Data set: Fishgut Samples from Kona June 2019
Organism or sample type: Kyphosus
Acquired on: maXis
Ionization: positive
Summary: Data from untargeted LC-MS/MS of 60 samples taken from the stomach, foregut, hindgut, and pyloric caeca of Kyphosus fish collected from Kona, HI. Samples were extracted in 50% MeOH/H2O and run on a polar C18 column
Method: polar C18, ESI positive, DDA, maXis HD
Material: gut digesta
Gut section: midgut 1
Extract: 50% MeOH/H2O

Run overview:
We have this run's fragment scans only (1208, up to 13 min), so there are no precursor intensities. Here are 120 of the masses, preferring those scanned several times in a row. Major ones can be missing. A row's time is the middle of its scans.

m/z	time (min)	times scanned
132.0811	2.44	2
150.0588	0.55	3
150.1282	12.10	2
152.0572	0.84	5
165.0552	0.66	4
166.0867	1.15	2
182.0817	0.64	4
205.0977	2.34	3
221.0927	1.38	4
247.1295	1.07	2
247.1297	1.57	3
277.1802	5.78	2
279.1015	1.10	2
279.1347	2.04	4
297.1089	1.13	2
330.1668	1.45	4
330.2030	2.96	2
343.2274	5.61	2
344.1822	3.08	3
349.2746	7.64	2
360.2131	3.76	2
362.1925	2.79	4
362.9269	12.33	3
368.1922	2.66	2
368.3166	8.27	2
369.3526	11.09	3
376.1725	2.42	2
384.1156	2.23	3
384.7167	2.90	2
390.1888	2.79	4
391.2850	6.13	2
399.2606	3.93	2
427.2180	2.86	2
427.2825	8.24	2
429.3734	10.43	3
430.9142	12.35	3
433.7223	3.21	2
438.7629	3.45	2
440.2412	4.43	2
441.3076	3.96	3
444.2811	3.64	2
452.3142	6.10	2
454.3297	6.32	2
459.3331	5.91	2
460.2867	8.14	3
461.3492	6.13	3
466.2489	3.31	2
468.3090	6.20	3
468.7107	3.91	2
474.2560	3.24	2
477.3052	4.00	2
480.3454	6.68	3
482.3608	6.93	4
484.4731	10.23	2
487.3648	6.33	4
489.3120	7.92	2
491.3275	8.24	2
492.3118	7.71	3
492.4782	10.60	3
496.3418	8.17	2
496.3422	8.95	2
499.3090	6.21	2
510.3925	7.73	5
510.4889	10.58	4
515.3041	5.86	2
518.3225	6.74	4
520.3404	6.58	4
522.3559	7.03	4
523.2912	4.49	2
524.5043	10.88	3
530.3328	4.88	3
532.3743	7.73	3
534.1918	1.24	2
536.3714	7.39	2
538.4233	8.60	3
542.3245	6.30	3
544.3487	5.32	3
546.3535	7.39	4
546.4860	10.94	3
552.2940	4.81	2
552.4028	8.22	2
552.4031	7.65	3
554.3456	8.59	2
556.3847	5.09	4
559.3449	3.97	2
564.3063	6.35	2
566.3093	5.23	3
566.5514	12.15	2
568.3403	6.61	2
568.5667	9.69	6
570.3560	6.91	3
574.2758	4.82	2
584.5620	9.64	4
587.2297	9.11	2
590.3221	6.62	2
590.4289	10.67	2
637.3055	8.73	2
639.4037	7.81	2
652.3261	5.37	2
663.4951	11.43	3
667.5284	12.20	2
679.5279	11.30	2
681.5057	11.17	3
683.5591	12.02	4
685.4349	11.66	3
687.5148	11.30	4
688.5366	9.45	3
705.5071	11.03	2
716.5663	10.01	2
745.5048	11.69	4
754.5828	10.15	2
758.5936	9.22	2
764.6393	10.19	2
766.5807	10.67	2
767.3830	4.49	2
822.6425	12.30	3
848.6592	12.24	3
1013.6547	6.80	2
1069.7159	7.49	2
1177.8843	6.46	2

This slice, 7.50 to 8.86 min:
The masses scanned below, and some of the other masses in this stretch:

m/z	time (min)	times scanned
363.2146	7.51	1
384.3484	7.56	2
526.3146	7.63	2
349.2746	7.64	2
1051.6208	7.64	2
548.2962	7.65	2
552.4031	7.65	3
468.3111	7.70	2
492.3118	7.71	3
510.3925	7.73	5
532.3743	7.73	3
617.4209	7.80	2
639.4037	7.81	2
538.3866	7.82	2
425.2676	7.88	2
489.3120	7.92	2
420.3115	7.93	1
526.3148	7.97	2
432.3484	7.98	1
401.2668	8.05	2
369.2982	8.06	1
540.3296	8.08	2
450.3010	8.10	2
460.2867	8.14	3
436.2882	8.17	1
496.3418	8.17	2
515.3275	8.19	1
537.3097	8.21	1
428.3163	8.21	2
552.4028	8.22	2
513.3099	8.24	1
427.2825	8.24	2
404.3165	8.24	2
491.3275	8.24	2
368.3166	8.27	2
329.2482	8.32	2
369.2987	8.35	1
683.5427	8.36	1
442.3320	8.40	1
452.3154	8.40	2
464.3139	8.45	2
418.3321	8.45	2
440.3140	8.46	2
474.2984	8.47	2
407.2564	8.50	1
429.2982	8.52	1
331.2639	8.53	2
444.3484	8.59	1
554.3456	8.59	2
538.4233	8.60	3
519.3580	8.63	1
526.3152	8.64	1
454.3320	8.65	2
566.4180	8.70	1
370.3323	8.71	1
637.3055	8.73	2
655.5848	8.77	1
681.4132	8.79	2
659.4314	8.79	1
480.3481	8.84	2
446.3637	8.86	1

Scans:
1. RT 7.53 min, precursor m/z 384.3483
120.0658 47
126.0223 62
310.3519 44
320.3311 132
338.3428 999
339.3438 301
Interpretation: Ion formula C23H46NO3+; adduct and structure open.
Peak formulas, by exact mass: m/z 120.0658 C4H10NO3+ | m/z 320.3311 C22H42N+ | m/z 338.3428 C22H44NO+

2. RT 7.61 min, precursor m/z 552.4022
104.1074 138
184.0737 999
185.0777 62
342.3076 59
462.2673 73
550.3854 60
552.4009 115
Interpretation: Lipid: LPC 20:0 (C28H58NO7P, [M+H]+).
Peak formulas, by exact mass: m/z 104.1074 C5H14NO+ | m/z 184.0737 C5H15NO4P+ | m/z 552.4009 C28H59NO7P+ precursor

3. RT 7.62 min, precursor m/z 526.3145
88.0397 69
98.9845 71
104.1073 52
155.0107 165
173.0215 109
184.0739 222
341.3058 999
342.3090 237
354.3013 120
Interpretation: Level 3: C24H48NO9P | [M+H]+ | LPS 18:0 or isomer. The spectrum gives chain length, not branching or attachment site.
Peak formulas, by exact mass: m/z 98.9845 H4O4P+ | m/z 104.1073 C5H14NO+ | m/z 155.0107 C3H8O5P+ | m/z 173.0215 C3H10O6P+ | m/z 184.0739 C5H15NO4P+ | m/z 341.3058 C21H41O3+ | m/z 354.3013 C21H40NO3+

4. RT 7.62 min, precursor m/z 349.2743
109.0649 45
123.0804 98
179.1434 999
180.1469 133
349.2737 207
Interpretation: Ion formula C22H37O3+; adduct and structure open.
Peak formulas, by exact mass: m/z 109.0649 C7H9O+ | m/z 123.0804 C8H11O+ | m/z 179.1434 C12H19O+ | m/z 349.2737 C22H37O3+ precursor

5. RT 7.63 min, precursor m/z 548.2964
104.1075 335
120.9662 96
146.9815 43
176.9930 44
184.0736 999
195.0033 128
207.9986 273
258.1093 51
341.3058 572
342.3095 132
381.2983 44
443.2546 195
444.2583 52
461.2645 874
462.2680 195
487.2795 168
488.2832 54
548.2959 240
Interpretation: Elutes with scan 3, and together they fit one molecule, C24H48NO9P, as [M+H]+ there and [M+Na]+ here. That would make the ion C24H48NNaO9P+.
Peak formulas, by exact mass: m/z 104.1075 C5H14NO+ | m/z 146.9815 C2H5NaO4P+ | m/z 176.9930 C3H7NaO5P+ | m/z 195.0033 C3H9NaO6P+ | m/z 207.9986 C3H8NNaO6P+ | m/z 341.3058 C21H41O3+ | m/z 381.2983 C21H42NaO4+ | m/z 443.2546 C21H41NaO6P+ | m/z 461.2645 C21H43NaO7P+ | m/z 487.2795 C23H45NaO7P+ | m/z 548.2959 C24H48NNaO9P+ precursor

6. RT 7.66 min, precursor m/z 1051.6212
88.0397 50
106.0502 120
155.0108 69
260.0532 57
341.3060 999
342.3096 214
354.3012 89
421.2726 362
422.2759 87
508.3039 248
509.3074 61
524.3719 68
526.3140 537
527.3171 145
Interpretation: Comes out with scan 3, and together they fit one molecule, C24H48NO9P, as [M+H]+ there and [2M+H]+ here. So this ion is probably C48H97N2O18P2+.
Peak formulas, by exact mass: m/z 88.0397 C3H6NO2+ | m/z 106.0502 C3H8NO3+ | m/z 155.0108 C3H8O5P+ | m/z 260.0532 C6H15NO8P+ | m/z 341.3060 C21H41O3+ | m/z 354.3012 C21H40NO3+ | m/z 421.2726 C21H42O6P+ | m/z 508.3039 C24H47NO8P+

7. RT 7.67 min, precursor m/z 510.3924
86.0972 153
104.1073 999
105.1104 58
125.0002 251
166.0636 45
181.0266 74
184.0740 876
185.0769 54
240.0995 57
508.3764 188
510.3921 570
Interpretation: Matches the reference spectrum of LPC O-18:0: C26H56NO6P, ion [M+H]+.
Peak formulas, by exact mass: m/z 86.0972 C5H12N+ | m/z 104.1073 C5H14NO+ | m/z 125.0002 C2H6O4P+ | m/z 166.0636 C5H13NO3P+ | m/z 184.0740 C5H15NO4P+ | m/z 510.3921 C26H57NO6P+ precursor

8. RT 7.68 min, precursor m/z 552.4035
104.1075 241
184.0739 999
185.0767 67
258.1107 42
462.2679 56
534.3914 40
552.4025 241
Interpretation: Fragments are those of a lysophosphatidylcholine. Mass fits LPC 20:0, C28H58NO7P, as [M+H]+.
Peak formulas, by exact mass: m/z 104.1075 C5H14NO+ | m/z 184.0739 C5H15NO4P+ | m/z 258.1107 C8H21NO6P+ | m/z 534.3914 C28H57NO6P+ | m/z 552.4025 C28H59NO7P+ precursor

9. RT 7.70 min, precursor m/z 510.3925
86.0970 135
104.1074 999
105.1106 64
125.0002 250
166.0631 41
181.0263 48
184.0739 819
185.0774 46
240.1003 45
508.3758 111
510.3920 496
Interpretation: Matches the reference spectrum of LPC O-18:0: C26H56NO6P, ion [M+H]+.
Peak formulas, by exact mass: m/z 86.0970 C5H12N+ | m/z 104.1074 C5H14NO+ | m/z 125.0002 C2H6O4P+ | m/z 166.0631 C5H13NO3P+ | m/z 184.0739 C5H15NO4P+ | m/z 510.3920 C26H57NO6P+ precursor

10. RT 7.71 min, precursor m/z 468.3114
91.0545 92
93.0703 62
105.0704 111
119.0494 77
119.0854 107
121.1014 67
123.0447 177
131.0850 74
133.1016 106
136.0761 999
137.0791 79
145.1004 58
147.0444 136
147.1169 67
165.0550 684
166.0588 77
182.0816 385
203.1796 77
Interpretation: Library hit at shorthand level: FA 20:4 amide of tyrosine | C29H41NO4 | [M+H]+.
Peak formulas, by exact mass: m/z 91.0545 C7H7+ | m/z 93.0703 C7H9+ | m/z 105.0704 C8H9+ | m/z 119.0494 C8H7O+ | m/z 119.0854 C9H11+ | m/z 121.1014 C9H13+ | m/z 123.0447 C7H7O2+ | m/z 131.0850 C10H11+ | m/z 133.1016 C10H13+ | m/z 136.0761 C8H10NO+ | m/z 147.0444 C9H7O2+ | m/z 147.1169 C11H15+ | m/z 165.0550 C9H9O3+ | m/z 182.0816 C9H12NO3+ | m/z 203.1796 C15H23+

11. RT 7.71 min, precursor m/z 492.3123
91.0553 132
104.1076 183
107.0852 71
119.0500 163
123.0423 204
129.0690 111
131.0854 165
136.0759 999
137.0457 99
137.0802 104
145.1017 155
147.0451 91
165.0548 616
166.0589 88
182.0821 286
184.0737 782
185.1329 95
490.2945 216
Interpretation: C31H41NO4, [M+H]+: FA 22:6 amide of tyrosine or an isomer (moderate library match).
Peak formulas, by exact mass: m/z 91.0553 C7H7+ | m/z 107.0852 C8H11+ | m/z 119.0500 C8H7O+ | m/z 131.0854 C10H11+ | m/z 136.0759 C8H10NO+ | m/z 145.1017 C11H13+ | m/z 147.0451 C9H7O2+ | m/z 165.0548 C9H9O3+ | m/z 182.0821 C9H12NO3+ | m/z 185.1329 C14H17+

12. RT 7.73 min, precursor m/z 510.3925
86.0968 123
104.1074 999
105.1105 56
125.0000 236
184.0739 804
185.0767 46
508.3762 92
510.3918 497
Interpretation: C26H56NO6P, seen as [M+H]+: LPC O-18:0.
Peak formulas, by exact mass: m/z 86.0968 C5H12N+ | m/z 104.1074 C5H14NO+ | m/z 125.0000 C2H6O4P+ | m/z 184.0739 C5H15NO4P+ | m/z 510.3918 C26H57NO6P+ precursor

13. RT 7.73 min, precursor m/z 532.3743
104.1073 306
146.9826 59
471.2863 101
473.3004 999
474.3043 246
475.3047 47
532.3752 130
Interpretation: Elutes with scan 7, and the two masses fit one molecule, C26H56NO6P, as [M+H]+ there and [M+Na]+ here. C26H56NO6P, seen as [M+Na]+: LPC O-18:0. The spectrum gives chain length, not branching or attachment site.
Peak formulas, by exact mass: m/z 104.1073 C5H14NO+ | m/z 146.9826 C2H5NaO4P+ | m/z 473.3004 C23H47NaO6P+ | m/z 532.3752 C26H56NNaO6P+ precursor

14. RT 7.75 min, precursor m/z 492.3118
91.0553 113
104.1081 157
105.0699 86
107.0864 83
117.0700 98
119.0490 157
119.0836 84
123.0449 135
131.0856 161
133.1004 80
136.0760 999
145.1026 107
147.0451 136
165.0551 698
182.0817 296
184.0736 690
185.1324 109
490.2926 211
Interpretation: C31H41NO4, [M+H]+: FA 22:6 amide of tyrosine or an isomer (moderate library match). The chain is known only by its carbons and double bonds.
Peak formulas, by exact mass: m/z 91.0553 C7H7+ | m/z 105.0699 C8H9+ | m/z 107.0864 C8H11+ | m/z 117.0700 C9H9+ | m/z 119.0490 C8H7O+ | m/z 123.0449 C7H7O2+ | m/z 131.0856 C10H11+ | m/z 136.0760 C8H10NO+ | m/z 147.0451 C9H7O2+ | m/z 165.0551 C9H9O3+ | m/z 182.0817 C9H12NO3+ | m/z 185.1324 C14H17+

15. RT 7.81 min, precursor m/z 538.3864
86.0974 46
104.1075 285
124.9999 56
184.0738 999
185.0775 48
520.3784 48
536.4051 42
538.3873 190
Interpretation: Lipid: LPC 19:0 (C27H56NO7P, [M+H]+). The spectrum gives chain length, not branching or attachment site.
Peak formulas, by exact mass: m/z 86.0974 C5H12N+ | m/z 104.1075 C5H14NO+ | m/z 124.9999 C2H6O4P+ | m/z 184.0738 C5H15NO4P+ | m/z 520.3784 C27H55NO6P+ | m/z 538.3873 C27H57NO7P+ precursor

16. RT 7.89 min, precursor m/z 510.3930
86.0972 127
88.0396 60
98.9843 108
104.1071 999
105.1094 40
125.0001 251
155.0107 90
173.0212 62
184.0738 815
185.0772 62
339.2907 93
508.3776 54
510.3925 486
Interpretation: C26H56NO6P, [M+H]+: LPC O-18:0 or an isomer (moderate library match).
Peak formulas, by exact mass: m/z 86.0972 C5H12N+ | m/z 98.9843 H4O4P+ | m/z 104.1071 C5H14NO+ | m/z 125.0001 C2H6O4P+ | m/z 184.0738 C5H15NO4P+ | m/z 510.3925 C26H57NO6P+ precursor

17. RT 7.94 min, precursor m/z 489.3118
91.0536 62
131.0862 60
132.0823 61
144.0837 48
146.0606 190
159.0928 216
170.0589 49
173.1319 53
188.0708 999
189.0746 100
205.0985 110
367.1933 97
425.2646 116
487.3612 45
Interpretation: Lipid FA 20:5 amide of tryptophan (C31H40N2O3, [M+H]+), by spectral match.
Peak formulas, by exact mass: m/z 91.0536 C7H7+ | m/z 131.0862 C10H11+ | m/z 146.0606 C9H8NO+ | m/z 159.0928 C10H11N2+ | m/z 173.1319 C13H17+ | m/z 188.0708 C11H10NO2+ | m/z 205.0985 C11H13N2O2+

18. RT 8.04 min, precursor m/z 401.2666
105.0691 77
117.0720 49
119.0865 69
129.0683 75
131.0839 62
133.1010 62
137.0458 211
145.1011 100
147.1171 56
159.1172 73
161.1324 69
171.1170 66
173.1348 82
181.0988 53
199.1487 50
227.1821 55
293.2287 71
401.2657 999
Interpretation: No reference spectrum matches. No formula scored well. By mass alone: 171.1170 C13H15+, 161.1324 C12H17+, 159.1172 C12H15+, 147.1171 C11H15+, 145.1011 C11H13+, 133.1010 C10H13+, 119.0865 C9H11+.

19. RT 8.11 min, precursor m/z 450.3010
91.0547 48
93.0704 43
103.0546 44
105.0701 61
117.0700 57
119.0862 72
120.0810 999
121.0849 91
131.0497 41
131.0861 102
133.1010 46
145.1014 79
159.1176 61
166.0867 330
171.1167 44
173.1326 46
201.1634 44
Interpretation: C29H39NO3, seen as [M+H]+: FA 20:5 amide of phenylalanine.
Peak formulas, by exact mass: m/z 91.0547 C7H7+ | m/z 93.0704 C7H9+ | m/z 103.0546 C8H7+ | m/z 105.0701 C8H9+ | m/z 117.0700 C9H9+ | m/z 119.0862 C9H11+ | m/z 120.0810 C8H10N+ | m/z 131.0497 C9H7O+ | m/z 131.0861 C10H11+ | m/z 133.1010 C10H13+ | m/z 145.1014 C11H13+ | m/z 159.1176 C12H15+ | m/z 166.0867 C9H12NO2+ | m/z 171.1167 C13H15+ | m/z 173.1326 C13H17+ | m/z 201.1634 C15H21+

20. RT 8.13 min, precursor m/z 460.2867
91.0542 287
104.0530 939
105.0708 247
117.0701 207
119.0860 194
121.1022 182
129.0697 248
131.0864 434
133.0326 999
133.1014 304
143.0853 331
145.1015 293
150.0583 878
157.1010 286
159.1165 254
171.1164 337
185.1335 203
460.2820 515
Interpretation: [M+H]+ of FA 22:6 amide of methionine, C27H41NO3S; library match, given at the level the spectrum supports.
Peak formulas, by exact mass: m/z 91.0542 C7H7+ | m/z 104.0530 C4H10NS+ | m/z 105.0708 C8H9+ | m/z 117.0701 C9H9+ | m/z 119.0860 C9H11+ | m/z 121.1022 C9H13+ | m/z 129.0697 C10H9+ | m/z 131.0864 C10H11+ | m/z 133.0326 C5H9O2S+ | m/z 133.1014 C10H13+ | m/z 143.0853 C11H11+ | m/z 145.1015 C11H13+ | m/z 150.0583 C5H12NO2S+ | m/z 157.1010 C12H13+ | m/z 159.1165 C12H15+ | m/z 171.1164 C13H15+ | m/z 185.1335 C14H17+

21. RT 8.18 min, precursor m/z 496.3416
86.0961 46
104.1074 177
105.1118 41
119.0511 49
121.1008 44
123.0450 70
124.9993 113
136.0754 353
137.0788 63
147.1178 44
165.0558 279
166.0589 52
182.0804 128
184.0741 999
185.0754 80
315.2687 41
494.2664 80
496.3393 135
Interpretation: Ion formula C24H51NO7P+; adduct and structure open. Likely class: Glycerophospholipids.
Peak formulas, by exact mass: m/z 86.0961 C5H12N+ | m/z 104.1074 C5H14NO+ | m/z 121.1008 C9H13+ | m/z 123.0450 C7H7O2+ | m/z 124.9993 C2H6O4P+ | m/z 136.0754 C8H10NO+ | m/z 147.1178 C11H15+ | m/z 165.0558 C9H9O3+ | m/z 184.0741 C5H15NO4P+ | m/z 315.2687 C22H35O+ | m/z 496.3393 C24H51NO7P+ precursor

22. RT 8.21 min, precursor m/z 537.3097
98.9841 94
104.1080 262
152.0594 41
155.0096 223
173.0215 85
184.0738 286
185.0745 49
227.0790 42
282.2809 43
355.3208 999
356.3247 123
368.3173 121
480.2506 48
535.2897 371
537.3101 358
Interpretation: Ion formula C33H42N2NaO3+; adduct and structure open. Another ion of the same compound would help confirm this.

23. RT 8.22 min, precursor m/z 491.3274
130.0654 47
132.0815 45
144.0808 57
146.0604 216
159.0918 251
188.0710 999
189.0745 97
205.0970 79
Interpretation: Tentatively the lipid FA 20:4 amide of tryptophan (C31H42N2O3, [M+H]+).
Peak formulas, by exact mass: m/z 130.0654 C9H8N+ | m/z 132.0815 C9H10N+ | m/z 144.0808 C10H10N+ | m/z 146.0604 C9H8NO+ | m/z 159.0918 C10H11N2+ | m/z 188.0710 C11H10NO2+ | m/z 205.0970 C11H13N2O2+

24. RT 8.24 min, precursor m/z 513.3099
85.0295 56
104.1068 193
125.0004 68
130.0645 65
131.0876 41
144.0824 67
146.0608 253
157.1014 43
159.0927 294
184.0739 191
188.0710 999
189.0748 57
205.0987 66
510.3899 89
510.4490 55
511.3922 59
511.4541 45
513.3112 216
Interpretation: Appears at about the same time as scan 23, and together they fit one molecule, C31H42N2O3, as [M+H]+ there and [M+Na]+ here. Tentatively the lipid FA 20:4 amide of tryptophan (C31H42N2O3, [M+Na]+). Another ion of the same compound would help confirm this.
Peak formulas, by exact mass: m/z 85.0295 C4H5O2+ | m/z 104.1068 C5H14NO+ | m/z 130.0645 C9H8N+ | m/z 146.0608 C9H8NO+ | m/z 157.1014 C12H13+ | m/z 159.0927 C10H11N2+ | m/z 188.0710 C11H10NO2+ | m/z 513.3112 C31H42N2NaO3+ precursor

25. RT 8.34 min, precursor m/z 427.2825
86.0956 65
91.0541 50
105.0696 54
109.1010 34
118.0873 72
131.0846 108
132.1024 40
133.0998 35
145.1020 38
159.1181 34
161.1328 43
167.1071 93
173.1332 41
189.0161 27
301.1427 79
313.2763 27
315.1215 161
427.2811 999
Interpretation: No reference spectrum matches. No formula scored well. By mass alone: 173.1332 C13H17+, 161.1328 C12H17+, 145.1020 C11H13+, 132.1024 C6H14NO2+, 109.1010 C8H13+, 105.0696 C8H9+, 91.0541 C7H7+. Possible markers: 91.0541 (benzyl or tropylium).

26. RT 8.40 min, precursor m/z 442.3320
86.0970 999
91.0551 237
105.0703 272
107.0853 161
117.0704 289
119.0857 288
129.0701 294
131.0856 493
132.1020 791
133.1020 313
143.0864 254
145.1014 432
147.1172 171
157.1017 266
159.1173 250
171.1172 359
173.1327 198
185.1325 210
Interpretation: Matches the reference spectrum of FA 22:6 amide of leucine: C28H43NO3, ion [M+H]+. The chain is known only by its carbons and double bonds.
Peak formulas, by exact mass: m/z 86.0970 C5H12N+ | m/z 91.0551 C7H7+ | m/z 105.0703 C8H9+ | m/z 107.0853 C8H11+ | m/z 117.0704 C9H9+ | m/z 119.0857 C9H11+ | m/z 129.0701 C10H9+ | m/z 131.0856 C10H11+ | m/z 132.1020 C6H14NO2+ | m/z 133.1020 C10H13+ | m/z 143.0864 C11H11+ | m/z 145.1014 C11H13+ | m/z 147.1172 C11H15+ | m/z 157.1017 C12H13+ | m/z 159.1173 C12H15+ | m/z 171.1172 C13H15+ | m/z 173.1327 C13H17+ | m/z 185.1325 C14H17+

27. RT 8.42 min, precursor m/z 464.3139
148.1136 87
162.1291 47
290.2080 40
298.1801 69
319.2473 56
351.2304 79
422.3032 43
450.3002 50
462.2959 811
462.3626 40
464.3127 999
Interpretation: Elutes with scan 26, and the two masses fit one molecule, C28H43NO3, as [M+H]+ there and [M+Na]+ here. That would make the ion C28H43NNaO3+.

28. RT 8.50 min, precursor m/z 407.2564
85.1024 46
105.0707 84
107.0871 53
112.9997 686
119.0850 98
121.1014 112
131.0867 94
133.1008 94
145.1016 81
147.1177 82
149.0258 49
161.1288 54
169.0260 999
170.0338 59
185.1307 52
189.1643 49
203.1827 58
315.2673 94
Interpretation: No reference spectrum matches. No formula scored well. By mass alone: 161.1288 C7H17N2O2+, 147.1177 C11H15+, 145.1016 C11H13+, 133.1008 C10H13+, 121.1014 C9H13+, 105.0707 C8H9+.

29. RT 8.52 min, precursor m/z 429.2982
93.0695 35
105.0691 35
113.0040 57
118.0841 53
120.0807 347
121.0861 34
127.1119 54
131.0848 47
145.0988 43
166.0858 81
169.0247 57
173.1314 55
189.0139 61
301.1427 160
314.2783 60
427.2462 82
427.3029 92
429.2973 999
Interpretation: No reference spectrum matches. No formula scored well. By mass alone: 169.0247 C6H5N2O4+, 127.1119 C8H15O+, 120.0807 C8H10N+, 93.0695 C7H9+. Possible markers: 120.0807 (phenylalanine immonium).

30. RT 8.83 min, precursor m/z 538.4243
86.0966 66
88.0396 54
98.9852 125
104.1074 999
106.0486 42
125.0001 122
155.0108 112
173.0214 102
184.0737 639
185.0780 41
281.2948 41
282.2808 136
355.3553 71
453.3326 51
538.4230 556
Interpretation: Tentatively the lipid LPC O-20:0 (C28H60NO6P, [M+H]+).
Peak formulas, by exact mass: m/z 86.0966 C5H12N+ | m/z 88.0396 C3H6NO2+ | m/z 98.9852 H4O4P+ | m/z 104.1074 C5H14NO+ | m/z 125.0001 C2H6O4P+ | m/z 155.0108 C3H8O5P+ | m/z 173.0214 C3H10O6P+ | m/z 184.0737 C5H15NO4P+ | m/z 282.2808 C18H36NO+ | m/z 538.4230 C28H61NO6P+ precursor

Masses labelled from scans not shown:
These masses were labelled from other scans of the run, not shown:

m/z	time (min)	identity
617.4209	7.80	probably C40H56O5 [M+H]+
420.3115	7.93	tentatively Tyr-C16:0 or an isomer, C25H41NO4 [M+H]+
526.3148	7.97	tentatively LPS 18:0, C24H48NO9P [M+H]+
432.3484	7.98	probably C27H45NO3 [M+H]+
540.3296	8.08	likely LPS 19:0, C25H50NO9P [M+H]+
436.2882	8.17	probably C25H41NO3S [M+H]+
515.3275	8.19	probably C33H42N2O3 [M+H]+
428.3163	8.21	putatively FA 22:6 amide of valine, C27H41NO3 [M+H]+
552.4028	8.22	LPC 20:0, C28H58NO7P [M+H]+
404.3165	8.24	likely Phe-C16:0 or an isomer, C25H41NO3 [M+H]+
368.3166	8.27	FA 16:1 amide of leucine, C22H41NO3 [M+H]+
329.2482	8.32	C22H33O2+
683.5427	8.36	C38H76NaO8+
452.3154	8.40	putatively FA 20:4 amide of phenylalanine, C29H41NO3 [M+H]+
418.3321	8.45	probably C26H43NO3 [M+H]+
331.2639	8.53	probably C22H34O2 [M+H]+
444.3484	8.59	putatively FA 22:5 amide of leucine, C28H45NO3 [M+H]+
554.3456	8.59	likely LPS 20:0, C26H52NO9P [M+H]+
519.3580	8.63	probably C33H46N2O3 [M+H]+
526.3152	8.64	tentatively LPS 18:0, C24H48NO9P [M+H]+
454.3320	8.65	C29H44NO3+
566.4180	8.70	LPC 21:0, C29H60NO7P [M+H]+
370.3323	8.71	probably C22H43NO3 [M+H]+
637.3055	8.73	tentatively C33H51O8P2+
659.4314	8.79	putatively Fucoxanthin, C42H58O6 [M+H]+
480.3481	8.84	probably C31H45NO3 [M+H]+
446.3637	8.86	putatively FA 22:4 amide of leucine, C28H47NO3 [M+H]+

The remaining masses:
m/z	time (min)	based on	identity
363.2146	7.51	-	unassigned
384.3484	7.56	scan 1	C23H46NO3+
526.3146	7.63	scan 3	tentatively LPS 18:0 or an isomer, C24H48NO9P [M+H]+
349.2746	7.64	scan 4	C22H37O3+
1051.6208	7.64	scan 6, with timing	probably [2M+H]+ of the molecule that gives 526.3146 (tentatively LPS 18:0 or an isomer)
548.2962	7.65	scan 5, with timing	probably [M+Na]+ of the molecule that gives 526.3146 (tentatively LPS 18:0 or an isomer)
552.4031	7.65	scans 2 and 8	LPC 20:0, C28H58NO7P [M+H]+
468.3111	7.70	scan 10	putatively FA 20:4 amide of tyrosine, C29H41NO4 [M+H]+
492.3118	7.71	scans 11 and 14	tentatively FA 22:6 amide of tyrosine or an isomer, C31H41NO4 [M+H]+
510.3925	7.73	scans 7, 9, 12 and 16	putatively LPC O-18:0, C26H56NO6P [M+H]+
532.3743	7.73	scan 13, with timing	probably [M+Na]+ of the molecule that gives 510.3925 (putatively LPC O-18:0)
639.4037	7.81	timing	probably [M+Na]+ of the molecule that gives 617.4209 (C40H56O5)
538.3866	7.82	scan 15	LPC 19:0, C27H56NO7P [M+H]+
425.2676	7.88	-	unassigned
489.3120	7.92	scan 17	putatively FA 20:5 amide of tryptophan, C31H40N2O3 [M+H]+
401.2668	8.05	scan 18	unassigned
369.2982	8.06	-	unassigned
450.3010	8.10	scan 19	putatively FA 20:5 amide of phenylalanine, C29H39NO3 [M+H]+
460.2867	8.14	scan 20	putatively FA 22:6 amide of methionine, C27H41NO3S [M+H]+
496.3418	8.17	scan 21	C24H51NO7P+
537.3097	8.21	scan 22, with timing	probably [M+Na]+ of the molecule that gives 515.3275 (C33H42N2O3)
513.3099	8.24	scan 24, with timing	probably [M+Na]+ of the molecule that gives 491.3275 (tentatively FA 20:4 amide of tryptophan)
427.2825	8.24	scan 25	unassigned
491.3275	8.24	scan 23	tentatively FA 20:4 amide of tryptophan, C31H42N2O3 [M+H]+
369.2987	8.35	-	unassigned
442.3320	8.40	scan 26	putatively FA 22:6 amide of leucine, C28H43NO3 [M+H]+
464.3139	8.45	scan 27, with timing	probably [M+Na]+ of the molecule that gives 442.3320 (putatively FA 22:6 amide of leucine)
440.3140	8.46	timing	probably [M+Na]+ of the molecule that gives 418.3321 (C26H43NO3)
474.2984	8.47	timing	probably [M+Na]+ of the molecule that gives 452.3154 (putatively FA 20:4 amide of phenylalanine)
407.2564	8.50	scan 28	unassigned
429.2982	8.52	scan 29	unassigned
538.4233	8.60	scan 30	tentatively LPC O-20:0, C28H60NO6P [M+H]+
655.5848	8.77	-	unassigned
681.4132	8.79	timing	probably [M+Na]+ of the molecule that gives 659.4314 (putatively Fucoxanthin)

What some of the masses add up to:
- At 7.63 min, 3 masses probably come from one molecule, tentatively LPS 18:0 or an isomer (C24H48NO9P): 526.3146 [M+H]+, 548.2962 [M+Na]+ and 1051.6208 [2M+H]+.
- At 7.73 min, 2 masses probably come from one molecule, putatively LPC O-18:0 (C26H56NO6P): 510.3925 [M+H]+ and 532.3743 [M+Na]+.
- At 7.80 min, 2 masses probably come from one molecule, C40H56O5: 617.4209 [M+H]+ and 639.4037 [M+Na]+.
- At 8.19 min, 2 masses probably come from one molecule, C33H42N2O3: 515.3275 [M+H]+ and 537.3097 [M+Na]+.
- At 8.24 min, 2 masses probably come from one molecule, tentatively FA 20:4 amide of tryptophan (C31H42N2O3): 491.3275 [M+H]+ and 513.3099 [M+Na]+.
- At 8.40 min, 2 masses probably come from one molecule, putatively FA 22:6 amide of leucine (C28H43NO3): 442.3320 [M+H]+ and 464.3139 [M+Na]+.
- At 8.40 min, 2 masses probably come from one molecule, putatively FA 20:4 amide of phenylalanine (C29H41NO3): 452.3154 [M+H]+ and 474.2984 [M+Na]+.
- At 8.45 min, 2 masses probably come from one molecule, C26H43NO3: 418.3321 [M+H]+ and 440.3140 [M+Na]+.
- At 8.79 min, 2 masses probably come from one molecule, putatively Fucoxanthin (C42H58O6): 659.4314 [M+H]+ and 681.4132 [M+Na]+.